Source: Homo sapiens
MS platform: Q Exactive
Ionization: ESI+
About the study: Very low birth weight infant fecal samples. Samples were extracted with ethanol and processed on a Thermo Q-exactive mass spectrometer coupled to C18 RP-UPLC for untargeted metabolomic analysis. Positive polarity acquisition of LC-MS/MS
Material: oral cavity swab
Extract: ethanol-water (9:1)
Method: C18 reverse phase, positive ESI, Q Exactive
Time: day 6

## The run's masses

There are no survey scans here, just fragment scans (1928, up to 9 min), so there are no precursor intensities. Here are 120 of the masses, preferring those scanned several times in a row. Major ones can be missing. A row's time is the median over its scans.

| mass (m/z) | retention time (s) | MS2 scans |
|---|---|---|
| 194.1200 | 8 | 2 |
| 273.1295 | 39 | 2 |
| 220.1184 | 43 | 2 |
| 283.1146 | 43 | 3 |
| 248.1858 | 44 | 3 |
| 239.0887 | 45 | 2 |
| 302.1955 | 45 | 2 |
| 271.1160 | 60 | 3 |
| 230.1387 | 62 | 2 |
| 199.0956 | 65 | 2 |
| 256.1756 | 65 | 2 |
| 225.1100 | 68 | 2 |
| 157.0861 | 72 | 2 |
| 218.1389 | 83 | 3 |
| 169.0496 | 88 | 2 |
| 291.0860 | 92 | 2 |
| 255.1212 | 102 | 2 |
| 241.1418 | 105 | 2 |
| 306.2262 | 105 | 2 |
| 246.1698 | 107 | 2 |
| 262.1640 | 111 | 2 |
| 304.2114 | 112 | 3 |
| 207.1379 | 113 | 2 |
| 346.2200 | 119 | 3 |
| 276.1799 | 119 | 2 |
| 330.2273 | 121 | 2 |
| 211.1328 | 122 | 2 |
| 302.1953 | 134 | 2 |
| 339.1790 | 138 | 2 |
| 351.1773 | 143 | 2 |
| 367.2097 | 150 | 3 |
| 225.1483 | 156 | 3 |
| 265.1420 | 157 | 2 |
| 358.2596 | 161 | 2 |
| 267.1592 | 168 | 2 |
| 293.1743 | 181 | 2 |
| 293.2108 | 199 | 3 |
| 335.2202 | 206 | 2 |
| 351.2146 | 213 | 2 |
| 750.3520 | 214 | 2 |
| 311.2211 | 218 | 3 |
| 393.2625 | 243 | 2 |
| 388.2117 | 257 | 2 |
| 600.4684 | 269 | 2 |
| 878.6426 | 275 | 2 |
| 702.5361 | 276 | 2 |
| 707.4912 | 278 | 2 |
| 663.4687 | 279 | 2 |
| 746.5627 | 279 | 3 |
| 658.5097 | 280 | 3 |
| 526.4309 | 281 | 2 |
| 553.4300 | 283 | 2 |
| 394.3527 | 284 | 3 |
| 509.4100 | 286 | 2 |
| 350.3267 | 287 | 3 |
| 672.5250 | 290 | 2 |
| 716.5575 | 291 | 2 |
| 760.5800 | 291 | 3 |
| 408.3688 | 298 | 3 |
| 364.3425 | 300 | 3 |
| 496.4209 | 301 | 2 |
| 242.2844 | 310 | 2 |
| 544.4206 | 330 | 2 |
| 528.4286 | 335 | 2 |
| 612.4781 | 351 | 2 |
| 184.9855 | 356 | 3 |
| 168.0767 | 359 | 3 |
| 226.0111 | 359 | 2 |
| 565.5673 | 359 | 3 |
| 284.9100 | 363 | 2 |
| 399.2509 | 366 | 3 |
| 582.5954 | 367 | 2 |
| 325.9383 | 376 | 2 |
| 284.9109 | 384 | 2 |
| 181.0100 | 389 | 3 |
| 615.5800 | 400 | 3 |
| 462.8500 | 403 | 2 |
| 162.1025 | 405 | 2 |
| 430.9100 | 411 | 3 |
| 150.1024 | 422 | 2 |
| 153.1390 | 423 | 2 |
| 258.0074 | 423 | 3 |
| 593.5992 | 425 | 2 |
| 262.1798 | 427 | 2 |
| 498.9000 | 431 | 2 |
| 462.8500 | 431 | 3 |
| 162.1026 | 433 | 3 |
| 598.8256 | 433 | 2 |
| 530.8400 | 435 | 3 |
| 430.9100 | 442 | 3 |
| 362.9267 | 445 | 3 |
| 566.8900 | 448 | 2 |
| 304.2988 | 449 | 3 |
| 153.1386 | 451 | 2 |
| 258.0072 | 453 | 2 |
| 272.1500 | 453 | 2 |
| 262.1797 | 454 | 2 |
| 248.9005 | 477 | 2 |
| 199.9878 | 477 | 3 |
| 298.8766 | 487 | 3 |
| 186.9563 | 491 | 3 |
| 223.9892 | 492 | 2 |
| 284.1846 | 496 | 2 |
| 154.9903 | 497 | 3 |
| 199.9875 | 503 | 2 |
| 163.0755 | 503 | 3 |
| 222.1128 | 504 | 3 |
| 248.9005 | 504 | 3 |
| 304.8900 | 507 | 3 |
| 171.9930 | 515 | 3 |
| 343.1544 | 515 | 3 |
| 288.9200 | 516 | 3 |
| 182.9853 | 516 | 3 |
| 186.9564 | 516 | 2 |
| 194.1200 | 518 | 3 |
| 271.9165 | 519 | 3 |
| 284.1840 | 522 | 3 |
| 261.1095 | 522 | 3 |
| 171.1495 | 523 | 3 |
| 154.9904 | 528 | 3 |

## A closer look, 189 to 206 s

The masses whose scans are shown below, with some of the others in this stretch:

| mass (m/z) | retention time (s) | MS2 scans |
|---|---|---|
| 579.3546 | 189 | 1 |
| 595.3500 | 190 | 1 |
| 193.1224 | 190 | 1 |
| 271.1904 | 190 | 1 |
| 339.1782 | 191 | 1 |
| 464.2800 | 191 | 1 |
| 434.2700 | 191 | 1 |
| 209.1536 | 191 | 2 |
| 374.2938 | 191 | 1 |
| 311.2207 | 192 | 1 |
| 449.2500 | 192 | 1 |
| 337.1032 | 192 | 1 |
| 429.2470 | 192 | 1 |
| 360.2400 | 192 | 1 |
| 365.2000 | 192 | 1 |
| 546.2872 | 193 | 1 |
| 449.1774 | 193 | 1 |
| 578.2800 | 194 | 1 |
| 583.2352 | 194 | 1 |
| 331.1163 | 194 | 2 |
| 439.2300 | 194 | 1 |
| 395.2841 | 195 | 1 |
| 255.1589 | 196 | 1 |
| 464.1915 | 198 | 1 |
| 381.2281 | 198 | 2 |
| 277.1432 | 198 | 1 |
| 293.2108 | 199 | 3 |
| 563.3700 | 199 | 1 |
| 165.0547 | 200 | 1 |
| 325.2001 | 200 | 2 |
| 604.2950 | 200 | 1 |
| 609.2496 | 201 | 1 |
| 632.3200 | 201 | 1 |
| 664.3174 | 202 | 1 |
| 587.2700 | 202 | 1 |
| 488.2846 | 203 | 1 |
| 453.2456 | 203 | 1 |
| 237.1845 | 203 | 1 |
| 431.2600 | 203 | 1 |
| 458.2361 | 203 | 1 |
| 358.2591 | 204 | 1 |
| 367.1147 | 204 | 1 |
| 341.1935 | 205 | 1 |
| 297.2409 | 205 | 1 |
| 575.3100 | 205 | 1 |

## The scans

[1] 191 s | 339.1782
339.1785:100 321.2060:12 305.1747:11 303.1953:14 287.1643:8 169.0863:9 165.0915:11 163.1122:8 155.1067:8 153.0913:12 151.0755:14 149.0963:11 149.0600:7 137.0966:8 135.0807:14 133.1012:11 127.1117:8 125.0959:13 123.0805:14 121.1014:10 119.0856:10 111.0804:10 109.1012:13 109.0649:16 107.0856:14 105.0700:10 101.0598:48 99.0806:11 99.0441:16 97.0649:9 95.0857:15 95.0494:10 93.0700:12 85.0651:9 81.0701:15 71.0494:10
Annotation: Ion C16H28NaO6+, likely [M+Na]+ of C16H28O6; structure open. Another ion of the same compound would help confirm this.
Fragment ions: m/z 339.1785 C16H28NaO6+ precursor | m/z 169.0863 C9H13O3+ | m/z 165.0915 C10H13O2+ | m/z 163.1122 C11H15O+ | m/z 155.1067 C9H15O2+ | m/z 153.0913 C9H13O2+ | m/z 151.0755 C9H11O2+ | m/z 149.0963 C10H13O+ | m/z 149.0600 C9H9O2+ | m/z 137.0966 C9H13O+ | m/z 135.0807 C9H11O+ | m/z 133.1012 C10H13+ | m/z 127.1117 C8H15O+ | m/z 125.0959 C8H13O+ | m/z 123.0805 C8H11O+ | m/z 121.1014 C9H13+ | m/z 119.0856 C9H11+ | m/z 111.0804 C7H11O+ | m/z 109.1012 C8H13+ | m/z 109.0649 C7H9O+ | m/z 107.0856 C8H11+ | m/z 105.0700 C8H9+ | m/z 101.0598 C5H9O2+ | m/z 99.0806 C6H11O+ | m/z 99.0441 C5H7O2+ | m/z 97.0649 C6H9O+ | m/z 95.0857 C7H11+ | m/z 95.0494 C6H7O+ | m/z 93.0700 C7H9+ | m/z 85.0651 C5H9O+ | m/z 81.0701 C6H9+ | m/z 71.0494 C4H7O+

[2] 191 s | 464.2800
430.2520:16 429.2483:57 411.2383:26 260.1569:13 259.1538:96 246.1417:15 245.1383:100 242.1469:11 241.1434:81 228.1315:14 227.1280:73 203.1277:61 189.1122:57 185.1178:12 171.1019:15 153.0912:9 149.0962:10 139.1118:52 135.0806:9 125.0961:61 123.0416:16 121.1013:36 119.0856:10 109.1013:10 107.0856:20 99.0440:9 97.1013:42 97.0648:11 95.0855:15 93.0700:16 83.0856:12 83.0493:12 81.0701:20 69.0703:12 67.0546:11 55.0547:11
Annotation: Fragments with one fitting formula: 171.1019 C9H15O3+, 149.0962 C10H13O+, 135.0806 C9H11O+, 125.0961 C8H13O+, 121.1013 C9H13+, 119.0856 C9H11+, 109.1013 C8H13+, 107.0856 C8H11+, 97.1013 C7H13+, 97.0648 C6H9O+, 95.0855 C7H11+, 93.0700 C7H9+, 83.0856 C6H11+, 83.0493 C5H7O+, 81.0701 C6H9+, 69.0703 C5H9+, 67.0546 C5H7+, 55.0547 C4H7+. No confident formula. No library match.

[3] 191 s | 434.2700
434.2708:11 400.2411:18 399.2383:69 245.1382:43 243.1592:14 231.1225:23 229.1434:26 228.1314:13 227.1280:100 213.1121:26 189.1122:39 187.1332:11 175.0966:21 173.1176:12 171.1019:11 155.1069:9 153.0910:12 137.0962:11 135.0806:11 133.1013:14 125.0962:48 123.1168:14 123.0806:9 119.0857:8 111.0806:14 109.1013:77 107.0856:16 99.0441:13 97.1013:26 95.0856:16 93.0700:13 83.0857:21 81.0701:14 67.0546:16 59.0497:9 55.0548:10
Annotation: Fragments with one fitting formula: 173.1176 C9H17O3+, 171.1019 C9H15O3+, 155.1069 C9H15O2+, 137.0962 C9H13O+, 135.0806 C9H11O+, 133.1013 C10H13+, 125.0962 C8H13O+, 123.1168 C9H15+, 123.0806 C8H11O+, 119.0857 C9H11+, 111.0806 C7H11O+, 109.1013 C8H13+, 107.0856 C8H11+, 99.0441 C5H7O2+, 97.1013 C7H13+, 95.0856 C7H11+, 93.0700 C7H9+, 83.0857 C6H11+, 81.0701 C6H9+, 67.0546 C5H7+, 59.0497 C3H7O+, 55.0548 C4H7+. No confident formula. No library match.

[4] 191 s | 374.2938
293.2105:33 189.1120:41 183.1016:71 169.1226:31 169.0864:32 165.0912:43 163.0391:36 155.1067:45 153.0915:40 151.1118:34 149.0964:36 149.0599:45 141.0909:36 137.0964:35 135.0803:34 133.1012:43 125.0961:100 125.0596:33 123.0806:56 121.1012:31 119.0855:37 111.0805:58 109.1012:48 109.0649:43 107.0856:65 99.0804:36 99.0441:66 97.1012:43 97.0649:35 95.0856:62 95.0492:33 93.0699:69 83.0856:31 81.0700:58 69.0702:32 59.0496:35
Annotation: Fragments with one fitting formula: 169.1226 C10H17O2+, 149.0964 C10H13O+, 137.0964 C9H13O+, 133.1012 C10H13+, 123.0806 C8H11O+, 121.1012 C9H13+, 119.0855 C9H11+, 111.0805 C7H11O+, 109.1012 C8H13+, 109.0649 C7H9O+, 107.0856 C8H11+, 99.0441 C5H7O2+, 97.1012 C7H13+, 97.0649 C6H9O+, 95.0856 C7H11+, 95.0492 C6H7O+, 93.0699 C7H9+, 83.0856 C6H11+, 81.0700 C6H9+, 69.0702 C5H9+, 59.0496 C3H7O+. No confident formula. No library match.

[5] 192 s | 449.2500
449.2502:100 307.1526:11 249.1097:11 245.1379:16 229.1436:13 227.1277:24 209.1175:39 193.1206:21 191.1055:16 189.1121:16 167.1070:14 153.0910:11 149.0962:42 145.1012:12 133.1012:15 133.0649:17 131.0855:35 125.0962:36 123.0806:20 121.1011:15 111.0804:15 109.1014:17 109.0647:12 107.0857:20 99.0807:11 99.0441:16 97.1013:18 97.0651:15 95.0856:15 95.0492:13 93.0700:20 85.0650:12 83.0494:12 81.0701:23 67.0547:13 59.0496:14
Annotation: Ion formula probably C23H38NaO7+. This scan alone may not settle the call.
Fragment ions: m/z 449.2502 C23H38NaO7+ precursor | m/z 249.1097 C12H18NaO4+ | m/z 245.1379 C12H21O5+ | m/z 229.1436 C12H21O4+ | m/z 227.1277 C12H19O4+ | m/z 209.1175 C12H17O3+ | m/z 193.1206 C10H18NaO2+ | m/z 189.1121 C9H17O4+ | m/z 167.1070 C10H15O2+ | m/z 153.0910 C9H13O2+ | m/z 149.0962 C10H13O+ | m/z 145.1012 C11H13+ | m/z 133.1012 C10H13+ | m/z 133.0649 C9H9O+ | m/z 131.0855 C10H11+ | m/z 125.0962 C8H13O+ | m/z 123.0806 C8H11O+ | m/z 121.1011 C9H13+ | m/z 111.0804 C7H11O+ | m/z 109.1014 C8H13+ | m/z 109.0647 C7H9O+ | m/z 107.0857 C8H11+ | m/z 99.0807 C6H11O+ | m/z 99.0441 C5H7O2+ | m/z 97.1013 C7H13+ | m/z 97.0651 C6H9O+ | m/z 95.0856 C7H11+ | m/z 95.0492 C6H7O+ | m/z 93.0700 C7H9+ | m/z 85.0650 C5H9O+ | m/z 83.0494 C5H7O+ | m/z 81.0701 C6H9+ | m/z 67.0547 C5H7+ | m/z 59.0496 C3H7O+

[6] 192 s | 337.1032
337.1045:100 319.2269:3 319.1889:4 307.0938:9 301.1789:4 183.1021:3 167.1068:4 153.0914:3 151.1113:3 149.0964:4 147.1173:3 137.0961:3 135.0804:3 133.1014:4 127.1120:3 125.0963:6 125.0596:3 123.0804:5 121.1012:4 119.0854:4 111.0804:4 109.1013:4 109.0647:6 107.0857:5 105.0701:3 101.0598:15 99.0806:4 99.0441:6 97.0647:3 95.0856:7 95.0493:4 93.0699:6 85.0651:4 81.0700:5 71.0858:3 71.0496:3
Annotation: Ion formula probably C15H22KO6+. This scan alone may not settle the call.
Fragment ions: m/z 337.1045 C15H22KO6+ precursor | m/z 307.0938 C14H20KO5+ | m/z 183.1021 C10H15O3+ | m/z 167.1068 C10H15O2+ | m/z 153.0914 C9H13O2+ | m/z 151.1113 C10H15O+ | m/z 149.0964 C10H13O+ | m/z 147.1173 C11H15+ | m/z 137.0961 C9H13O+ | m/z 135.0804 C9H11O+ | m/z 133.1014 C10H13+ | m/z 127.1120 C8H15O+ | m/z 125.0963 C8H13O+ | m/z 125.0596 C7H9O2+ | m/z 123.0804 C8H11O+ | m/z 121.1012 C9H13+ | m/z 119.0854 C9H11+ | m/z 111.0804 C7H11O+ | m/z 109.1013 C8H13+ | m/z 109.0647 C7H9O+ | m/z 107.0857 C8H11+ | m/z 105.0701 C8H9+ | m/z 101.0598 C5H9O2+ | m/z 99.0806 C6H11O+ | m/z 99.0441 C5H7O2+ | m/z 97.0647 C6H9O+ | m/z 95.0856 C7H11+ | m/z 95.0493 C6H7O+ | m/z 93.0699 C7H9+ | m/z 85.0651 C5H9O+ | m/z 81.0700 C6H9+ | m/z 71.0858 C5H11+ | m/z 71.0496 C4H7O+

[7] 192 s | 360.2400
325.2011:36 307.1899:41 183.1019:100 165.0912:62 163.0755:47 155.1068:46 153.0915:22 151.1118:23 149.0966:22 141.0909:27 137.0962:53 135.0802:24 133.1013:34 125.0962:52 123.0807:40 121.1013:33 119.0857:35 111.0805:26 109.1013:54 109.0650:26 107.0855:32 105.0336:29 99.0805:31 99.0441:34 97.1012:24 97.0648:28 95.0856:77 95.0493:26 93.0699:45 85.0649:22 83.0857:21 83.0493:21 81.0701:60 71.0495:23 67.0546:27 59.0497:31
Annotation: Ion C18H34NO6+, likely [M+NH4]+ of C18H30O6; structure open. This scan alone may not settle the call.
Fragment ions: m/z 325.2011 C18H29O5+ | m/z 307.1899 C18H27O4+ | m/z 183.1019 C10H15O3+ | m/z 165.0912 C10H13O2+ | m/z 163.0755 C10H11O2+ | m/z 155.1068 C9H15O2+ | m/z 153.0915 C9H13O2+ | m/z 151.1118 C10H15O+ | m/z 149.0966 C10H13O+ | m/z 141.0909 C8H13O2+ | m/z 137.0962 C9H13O+ | m/z 135.0802 C9H11O+ | m/z 133.1013 C10H13+ | m/z 125.0962 C8H13O+ | m/z 123.0807 C8H11O+ | m/z 121.1013 C9H13+ | m/z 119.0857 C9H11+ | m/z 111.0805 C7H11O+ | m/z 109.1013 C8H13+ | m/z 109.0650 C7H9O+ | m/z 107.0855 C8H11+ | m/z 105.0336 C7H5O+ | m/z 99.0805 C6H11O+ | m/z 99.0441 C5H7O2+ | m/z 97.1012 C7H13+ | m/z 97.0648 C6H9O+ | m/z 95.0856 C7H11+ | m/z 95.0493 C6H7O+ | m/z 93.0699 C7H9+ | m/z 85.0649 C5H9O+ | m/z 83.0857 C6H11+ | m/z 83.0493 C5H7O+ | m/z 81.0701 C6H9+ | m/z 71.0495 C4H7O+ | m/z 67.0546 C5H7+ | m/z 59.0497 C3H7O+

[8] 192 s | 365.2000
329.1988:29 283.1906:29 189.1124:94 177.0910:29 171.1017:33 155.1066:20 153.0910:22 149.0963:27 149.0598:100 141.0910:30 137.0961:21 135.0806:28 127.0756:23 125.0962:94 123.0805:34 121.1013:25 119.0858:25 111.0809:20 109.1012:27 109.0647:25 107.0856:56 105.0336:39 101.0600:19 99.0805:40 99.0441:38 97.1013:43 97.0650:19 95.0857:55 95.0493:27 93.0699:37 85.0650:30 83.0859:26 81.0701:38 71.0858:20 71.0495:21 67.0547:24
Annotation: Fragments with one fitting formula: 171.1017 C9H15O3+, 149.0963 C10H13O+, 135.0806 C9H11O+, 127.0756 C7H11O2+, 125.0962 C8H13O+, 123.0805 C8H11O+, 121.1013 C9H13+, 119.0858 C9H11+, 111.0809 C7H11O+, 109.1012 C8H13+, 107.0856 C8H11+, 101.0600 C5H9O2+, 99.0805 C6H11O+, 99.0441 C5H7O2+, 97.1013 C7H13+, 97.0650 C6H9O+, 95.0857 C7H11+, 95.0493 C6H7O+, 93.0699 C7H9+, 85.0650 C5H9O+, 83.0859 C6H11+, 81.0701 C6H9+, 71.0858 C5H11+, 71.0495 C4H7O+, 67.0547 C5H7+. Candidate ion formulas, none certain: C17H33O6S+, score 0.09. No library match.

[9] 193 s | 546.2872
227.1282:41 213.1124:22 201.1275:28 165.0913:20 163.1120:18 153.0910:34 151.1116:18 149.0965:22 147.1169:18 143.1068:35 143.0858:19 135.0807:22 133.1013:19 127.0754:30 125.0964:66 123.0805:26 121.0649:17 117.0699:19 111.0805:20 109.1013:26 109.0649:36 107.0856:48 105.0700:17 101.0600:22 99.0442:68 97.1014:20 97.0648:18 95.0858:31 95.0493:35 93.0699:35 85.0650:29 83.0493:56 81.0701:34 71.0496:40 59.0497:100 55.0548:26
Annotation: Ion formula probably C24H45NNaO11+. Another ion of the same compound would help confirm this.
Fragment ions: m/z 227.1282 C12H19O4+ | m/z 213.1124 C11H17O4+ | m/z 201.1275 C14H17O+ | m/z 165.0913 C10H13O2+ | m/z 163.1120 C11H15O+ | m/z 153.0910 C9H13O2+ | m/z 151.1116 C10H15O+ | m/z 149.0965 C10H13O+ | m/z 147.1169 C11H15+ | m/z 143.1068 C8H15O2+ | m/z 143.0858 C11H11+ | m/z 135.0807 C9H11O+ | m/z 133.1013 C10H13+ | m/z 127.0754 C7H11O2+ | m/z 125.0964 C8H13O+ | m/z 123.0805 C8H11O+ | m/z 121.0649 C8H9O+ | m/z 117.0699 C9H9+ | m/z 111.0805 C7H11O+ | m/z 109.1013 C8H13+ | m/z 109.0649 C7H9O+ | m/z 107.0856 C8H11+ | m/z 105.0700 C8H9+ | m/z 101.0600 C5H9O2+ | m/z 99.0442 C5H7O2+ | m/z 97.1014 C7H13+ | m/z 97.0648 C6H9O+ | m/z 95.0858 C7H11+ | m/z 95.0493 C6H7O+ | m/z 93.0699 C7H9+ | m/z 85.0650 C5H9O+ | m/z 83.0493 C5H7O+ | m/z 81.0701 C6H9+ | m/z 71.0496 C4H7O+ | m/z 59.0497 C3H7O+ | m/z 55.0548 C4H7+

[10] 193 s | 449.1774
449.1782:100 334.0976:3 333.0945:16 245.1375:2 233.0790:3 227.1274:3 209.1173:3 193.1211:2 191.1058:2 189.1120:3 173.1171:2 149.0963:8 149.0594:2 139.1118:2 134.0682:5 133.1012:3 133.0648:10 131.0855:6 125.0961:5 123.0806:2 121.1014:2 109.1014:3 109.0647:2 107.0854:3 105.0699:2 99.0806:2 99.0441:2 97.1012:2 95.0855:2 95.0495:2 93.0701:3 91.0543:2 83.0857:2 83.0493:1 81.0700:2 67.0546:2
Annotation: Ion C21H30NaO9+, likely [M+Na]+ of C21H30O9; structure open. Another ion of the same compound would help confirm this.
Fragment ions: m/z 449.1782 C21H30NaO9+ precursor | m/z 333.0945 C15H18NaO7+ | m/z 245.1375 C12H21O5+ | m/z 233.0790 C11H14NaO4+ | m/z 227.1274 C12H19O4+ | m/z 209.1173 C12H17O3+ | m/z 191.1058 C12H15O2+ | m/z 189.1120 C9H17O4+ | m/z 173.1171 C9H17O3+ | m/z 149.0963 C10H13O+ | m/z 149.0594 C9H9O2+ | m/z 139.1118 C9H15O+ | m/z 133.1012 C10H13+ | m/z 133.0648 C9H9O+ | m/z 131.0855 C10H11+ | m/z 125.0961 C8H13O+ | m/z 123.0806 C8H11O+ | m/z 121.1014 C9H13+ | m/z 109.1014 C8H13+ | m/z 109.0647 C7H9O+ | m/z 107.0854 C8H11+ | m/z 105.0699 C8H9+ | m/z 99.0806 C6H11O+ | m/z 99.0441 C5H7O2+ | m/z 97.1012 C7H13+ | m/z 95.0855 C7H11+ | m/z 95.0495 C6H7O+ | m/z 93.0701 C7H9+ | m/z 91.0543 C7H7+ | m/z 83.0857 C6H11+ | m/z 83.0493 C5H7O+ | m/z 81.0700 C6H9+ | m/z 67.0546 C5H7+

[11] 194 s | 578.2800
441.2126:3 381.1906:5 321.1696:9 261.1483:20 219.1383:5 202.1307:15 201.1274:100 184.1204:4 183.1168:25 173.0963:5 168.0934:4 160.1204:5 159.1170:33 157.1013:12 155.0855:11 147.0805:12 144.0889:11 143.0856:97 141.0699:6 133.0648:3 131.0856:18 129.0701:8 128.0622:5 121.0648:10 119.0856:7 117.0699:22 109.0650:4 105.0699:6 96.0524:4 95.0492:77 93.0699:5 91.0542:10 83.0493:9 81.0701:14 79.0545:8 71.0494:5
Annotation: Ion C26H44NO13+, likely [M+NH4]+ of C26H40O13; structure open.
Fragment ions: m/z 381.1906 C20H29O7+ | m/z 321.1696 C18H25O5+ | m/z 261.1483 C16H21O3+ | m/z 219.1383 C14H19O2+ | m/z 201.1274 C14H17O+ | m/z 183.1168 C14H15+ | m/z 173.0963 C12H13O+ | m/z 159.1170 C12H15+ | m/z 157.1013 C12H13+ | m/z 155.0855 C12H11+ | m/z 147.0805 C10H11O+ | m/z 143.0856 C11H11+ | m/z 141.0699 C11H9+ | m/z 131.0856 C10H11+ | m/z 129.0701 C10H9+ | m/z 121.0648 C8H9O+ | m/z 119.0856 C9H11+ | m/z 117.0699 C9H9+ | m/z 105.0699 C8H9+ | m/z 95.0492 C6H7O+ | m/z 93.0699 C7H9+ | m/z 91.0542 C7H7+ | m/z 83.0493 C5H7O+ | m/z 81.0701 C6H9+ | m/z 79.0545 C6H7+ | m/z 71.0494 C4H7O+

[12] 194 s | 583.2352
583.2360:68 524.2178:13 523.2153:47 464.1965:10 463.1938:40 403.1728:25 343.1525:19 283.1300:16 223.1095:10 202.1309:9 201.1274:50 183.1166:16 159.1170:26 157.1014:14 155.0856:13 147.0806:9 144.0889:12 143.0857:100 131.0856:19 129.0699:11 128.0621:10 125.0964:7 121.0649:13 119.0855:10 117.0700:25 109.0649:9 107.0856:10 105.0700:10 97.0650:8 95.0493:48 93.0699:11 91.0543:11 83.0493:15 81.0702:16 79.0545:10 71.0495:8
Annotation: Appears at about the same time as scan 11, and together they fit one molecule, C26H40O13, as [M+NH4]+ there and [M+Na]+ here. So this ion is probably C26H40NaO13+.
Fragment ions: m/z 583.2360 C26H40NaO13+ precursor | m/z 523.2153 C24H36NaO11+ | m/z 463.1938 C22H32NaO9+ | m/z 403.1728 C20H28NaO7+ | m/z 343.1525 C18H24NaO5+ | m/z 283.1300 C16H20NaO3+ | m/z 223.1095 C14H16NaO+ | m/z 201.1274 C14H17O+ | m/z 183.1166 C14H15+ | m/z 159.1170 C12H15+ | m/z 157.1014 C12H13+ | m/z 155.0856 C12H11+ | m/z 147.0806 C10H11O+ | m/z 143.0857 C11H11+ | m/z 131.0856 C10H11+ | m/z 129.0699 C10H9+ | m/z 125.0964 C8H13O+ | m/z 121.0649 C8H9O+ | m/z 119.0855 C9H11+ | m/z 117.0700 C9H9+ | m/z 109.0649 C7H9O+ | m/z 107.0856 C8H11+ | m/z 105.0700 C8H9+ | m/z 97.0650 C6H9O+ | m/z 95.0493 C6H7O+ | m/z 93.0699 C7H9+ | m/z 91.0543 C7H7+ | m/z 83.0493 C5H7O+ | m/z 81.0702 C6H9+ | m/z 79.0545 C6H7+ | m/z 71.0495 C4H7O+

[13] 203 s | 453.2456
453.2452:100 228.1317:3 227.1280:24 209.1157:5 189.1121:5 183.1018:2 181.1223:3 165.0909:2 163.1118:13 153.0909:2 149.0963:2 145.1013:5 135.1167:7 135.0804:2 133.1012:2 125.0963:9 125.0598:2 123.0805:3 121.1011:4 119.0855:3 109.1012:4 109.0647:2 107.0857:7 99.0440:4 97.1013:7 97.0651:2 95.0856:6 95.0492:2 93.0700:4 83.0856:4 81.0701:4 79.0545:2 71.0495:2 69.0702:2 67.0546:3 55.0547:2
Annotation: The ion at 227.1280 would be the monomer if this is a proton-bound dimer. Fragments with one fitting formula: 149.0963 C10H13O+, 145.1013 C11H13+, 135.1167 C10H15+, 133.1012 C10H13+, 125.0963 C8H13O+, 125.0598 C7H9O2+, 121.1011 C9H13+, 119.0855 C9H11+, 109.1012 C8H13+, 107.0857 C8H11+, 97.1013 C7H13+, 97.0651 C6H9O+, 95.0856 C7H11+, 95.0492 C6H7O+, 93.0700 C7H9+, 83.0856 C6H11+, 81.0701 C6H9+, 79.0545 C6H7+, 71.0495 C4H7O+, 69.0702 C5H9+, 67.0546 C5H7+, 55.0547 C4H7+. No confident formula. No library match.

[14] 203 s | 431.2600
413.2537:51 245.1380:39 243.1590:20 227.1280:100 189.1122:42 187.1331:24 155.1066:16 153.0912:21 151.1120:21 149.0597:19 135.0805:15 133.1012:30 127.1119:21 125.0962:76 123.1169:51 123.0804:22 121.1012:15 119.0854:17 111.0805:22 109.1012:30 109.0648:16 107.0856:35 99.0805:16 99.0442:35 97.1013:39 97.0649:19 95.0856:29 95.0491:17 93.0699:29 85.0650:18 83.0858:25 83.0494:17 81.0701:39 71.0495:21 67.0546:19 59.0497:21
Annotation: Fragments with one fitting formula: 151.1120 C10H15O+, 133.1012 C10H13+, 127.1119 C8H15O+, 125.0962 C8H13O+, 123.1169 C9H15+, 121.1012 C9H13+, 119.0854 C9H11+, 109.1012 C8H13+, 107.0856 C8H11+, 99.0805 C6H11O+, 99.0442 C5H7O2+, 97.1013 C7H13+, 97.0649 C6H9O+, 95.0856 C7H11+, 93.0699 C7H9+, 85.0650 C5H9O+, 83.0858 C6H11+, 83.0494 C5H7O+, 81.0701 C6H9+, 71.0495 C4H7O+, 67.0546 C5H7+, 59.0497 C3H7O+. No confident formula. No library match.

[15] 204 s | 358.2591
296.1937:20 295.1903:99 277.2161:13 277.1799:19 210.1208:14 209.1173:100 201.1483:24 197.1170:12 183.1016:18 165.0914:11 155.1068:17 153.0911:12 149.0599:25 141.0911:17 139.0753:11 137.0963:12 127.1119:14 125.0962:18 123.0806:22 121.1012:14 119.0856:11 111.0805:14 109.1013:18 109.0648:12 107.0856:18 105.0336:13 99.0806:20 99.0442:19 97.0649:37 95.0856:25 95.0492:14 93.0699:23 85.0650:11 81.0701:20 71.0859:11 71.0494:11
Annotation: Ion formula probably C19H36NO5+.
Fragment ions: m/z 295.1903 C17H27O4+ | m/z 277.2161 C18H29O2+ | m/z 277.1799 C17H25O3+ | m/z 201.1483 C11H21O3+ | m/z 197.1170 C11H17O3+ | m/z 183.1016 C10H15O3+ | m/z 165.0914 C10H13O2+ | m/z 155.1068 C9H15O2+ | m/z 153.0911 C9H13O2+ | m/z 149.0599 C9H9O2+ | m/z 141.0911 C8H13O2+ | m/z 139.0753 C8H11O2+ | m/z 137.0963 C9H13O+ | m/z 127.1119 C8H15O+ | m/z 125.0962 C8H13O+ | m/z 123.0806 C8H11O+ | m/z 121.1012 C9H13+ | m/z 119.0856 C9H11+ | m/z 111.0805 C7H11O+ | m/z 109.1013 C8H13+ | m/z 109.0648 C7H9O+ | m/z 107.0856 C8H11+ | m/z 105.0336 C7H5O+ | m/z 99.0806 C6H11O+ | m/z 99.0442 C5H7O2+ | m/z 97.0649 C6H9O+ | m/z 95.0856 C7H11+ | m/z 95.0492 C6H7O+ | m/z 93.0699 C7H9+ | m/z 85.0650 C5H9O+ | m/z 81.0701 C6H9+ | m/z 71.0859 C5H11+ | m/z 71.0494 C4H7O+

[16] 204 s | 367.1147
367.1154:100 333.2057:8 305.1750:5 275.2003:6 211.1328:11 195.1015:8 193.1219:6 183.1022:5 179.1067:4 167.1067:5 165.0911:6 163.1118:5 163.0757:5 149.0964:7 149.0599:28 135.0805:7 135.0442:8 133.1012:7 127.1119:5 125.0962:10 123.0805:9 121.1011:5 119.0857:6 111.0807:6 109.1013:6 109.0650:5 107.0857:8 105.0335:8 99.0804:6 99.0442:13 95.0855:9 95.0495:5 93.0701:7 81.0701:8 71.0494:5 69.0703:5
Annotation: Ion formula probably C19H20NaO6+. This scan alone may not settle the call.
Fragment ions: m/z 367.1154 C19H20NaO6+ precursor | m/z 195.1015 C11H15O3+ | m/z 193.1219 C12H17O2+ | m/z 183.1022 C10H15O3+ | m/z 179.1067 C11H15O2+ | m/z 167.1067 C10H15O2+ | m/z 165.0911 C10H13O2+ | m/z 163.1118 C11H15O+ | m/z 163.0757 C10H11O2+ | m/z 149.0964 C10H13O+ | m/z 149.0599 C9H9O2+ | m/z 135.0805 C9H11O+ | m/z 135.0442 C8H7O2+ | m/z 133.1012 C10H13+ | m/z 127.1119 C8H15O+ | m/z 125.0962 C8H13O+ | m/z 123.0805 C8H11O+ | m/z 121.1011 C9H13+ | m/z 119.0857 C9H11+ | m/z 111.0807 C7H11O+ | m/z 109.1013 C8H13+ | m/z 109.0650 C7H9O+ | m/z 107.0857 C8H11+ | m/z 105.0335 C7H5O+ | m/z 99.0804 C6H11O+ | m/z 99.0442 C5H7O2+ | m/z 95.0855 C7H11+ | m/z 95.0495 C6H7O+ | m/z 93.0701 C7H9+ | m/z 81.0701 C6H9+ | m/z 71.0494 C4H7O+ | m/z 69.0703 C5H9+

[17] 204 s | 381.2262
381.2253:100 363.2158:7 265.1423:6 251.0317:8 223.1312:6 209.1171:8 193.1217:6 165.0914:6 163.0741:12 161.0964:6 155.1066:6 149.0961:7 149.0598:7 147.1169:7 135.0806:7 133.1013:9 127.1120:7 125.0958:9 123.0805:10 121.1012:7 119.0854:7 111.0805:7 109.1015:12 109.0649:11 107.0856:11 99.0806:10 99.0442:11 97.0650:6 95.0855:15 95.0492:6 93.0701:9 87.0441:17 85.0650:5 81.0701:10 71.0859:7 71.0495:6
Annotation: Ion formula probably C21H33O6+. This scan alone may not settle the call.
Fragment ions: m/z 381.2253 C21H33O6+ precursor | m/z 363.2158 C21H31O5+ | m/z 265.1423 C15H21O4+ | m/z 209.1171 C12H17O3+ | m/z 193.1217 C12H17O2+ | m/z 165.0914 C10H13O2+ | m/z 161.0964 C11H13O+ | m/z 155.1066 C9H15O2+ | m/z 149.0961 C10H13O+ | m/z 149.0598 C9H9O2+ | m/z 147.1169 C11H15+ | m/z 135.0806 C9H11O+ | m/z 133.1013 C10H13+ | m/z 127.1120 C8H15O+ | m/z 125.0958 C8H13O+ | m/z 123.0805 C8H11O+ | m/z 121.1012 C9H13+ | m/z 119.0854 C9H11+ | m/z 111.0805 C7H11O+ | m/z 109.1015 C8H13+ | m/z 109.0649 C7H9O+ | m/z 107.0856 C8H11+ | m/z 99.0806 C6H11O+ | m/z 99.0442 C5H7O2+ | m/z 97.0650 C6H9O+ | m/z 95.0855 C7H11+ | m/z 95.0492 C6H7O+ | m/z 93.0701 C7H9+ | m/z 87.0441 C4H7O2+ | m/z 85.0650 C5H9O+ | m/z 81.0701 C6H9+ | m/z 71.0859 C5H11+ | m/z 71.0495 C4H7O+

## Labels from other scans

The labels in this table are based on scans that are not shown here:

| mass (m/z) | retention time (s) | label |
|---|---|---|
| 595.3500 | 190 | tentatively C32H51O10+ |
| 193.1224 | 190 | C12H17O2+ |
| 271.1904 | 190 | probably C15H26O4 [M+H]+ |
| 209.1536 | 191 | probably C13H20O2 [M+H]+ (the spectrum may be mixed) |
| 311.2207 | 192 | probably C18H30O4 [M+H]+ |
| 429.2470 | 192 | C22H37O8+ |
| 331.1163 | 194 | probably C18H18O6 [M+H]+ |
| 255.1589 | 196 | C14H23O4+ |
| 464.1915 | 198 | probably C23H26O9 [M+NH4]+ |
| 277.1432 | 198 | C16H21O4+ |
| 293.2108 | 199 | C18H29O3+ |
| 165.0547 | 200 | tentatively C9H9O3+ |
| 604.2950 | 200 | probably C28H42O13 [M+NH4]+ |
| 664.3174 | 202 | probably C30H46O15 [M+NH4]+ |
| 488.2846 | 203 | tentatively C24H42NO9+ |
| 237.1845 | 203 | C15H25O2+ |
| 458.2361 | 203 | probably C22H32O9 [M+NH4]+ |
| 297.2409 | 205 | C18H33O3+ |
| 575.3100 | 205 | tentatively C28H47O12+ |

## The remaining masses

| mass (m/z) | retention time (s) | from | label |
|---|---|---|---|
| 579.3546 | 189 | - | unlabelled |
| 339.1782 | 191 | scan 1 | probably C16H28O6 [M+Na]+ |
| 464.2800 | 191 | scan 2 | unlabelled |
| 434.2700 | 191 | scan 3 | unlabelled |
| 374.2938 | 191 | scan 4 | unlabelled |
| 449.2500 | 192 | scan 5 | tentatively C23H38NaO7+ |
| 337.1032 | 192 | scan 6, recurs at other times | tentatively C15H22KO6+ (perhaps background, or a peak's tail) |
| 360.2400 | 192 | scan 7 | probably C18H30O6 [M+NH4]+ |
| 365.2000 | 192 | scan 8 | unlabelled |
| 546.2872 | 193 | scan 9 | tentatively C24H45NNaO11+ |
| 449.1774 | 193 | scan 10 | probably C21H30O9 [M+Na]+ |
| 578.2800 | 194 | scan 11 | probably C26H40O13 [M+NH4]+ |
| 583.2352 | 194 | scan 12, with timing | probably [M+Na]+ of the molecule that gives 578.2800 (C26H40O13) |
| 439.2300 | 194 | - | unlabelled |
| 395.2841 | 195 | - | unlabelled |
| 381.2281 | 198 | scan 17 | tentatively C21H33O6+ |
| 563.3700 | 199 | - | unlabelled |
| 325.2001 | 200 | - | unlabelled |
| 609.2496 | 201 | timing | probably [M+Na]+ of the molecule that gives 604.2950 (C28H42O13) |
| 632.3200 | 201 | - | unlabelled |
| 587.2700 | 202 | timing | probably [M+H]+ of the molecule that gives 604.2950 (C28H42O13) |
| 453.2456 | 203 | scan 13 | unlabelled |
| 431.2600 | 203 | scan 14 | unlabelled |
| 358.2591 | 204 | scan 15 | tentatively C19H36NO5+ |
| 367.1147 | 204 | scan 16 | tentatively C19H20NaO6+ |
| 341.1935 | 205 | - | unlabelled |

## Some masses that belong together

- At 194 s, 2 masses probably come from one molecule, C26H40O13: 578.2800 [M+NH4]+ and 583.2352 [M+Na]+.
- At 200 s, 3 masses probably come from one molecule, C28H42O13: 604.2950 [M+NH4]+, 587.2700 [M+H]+ and 609.2496 [M+Na]+.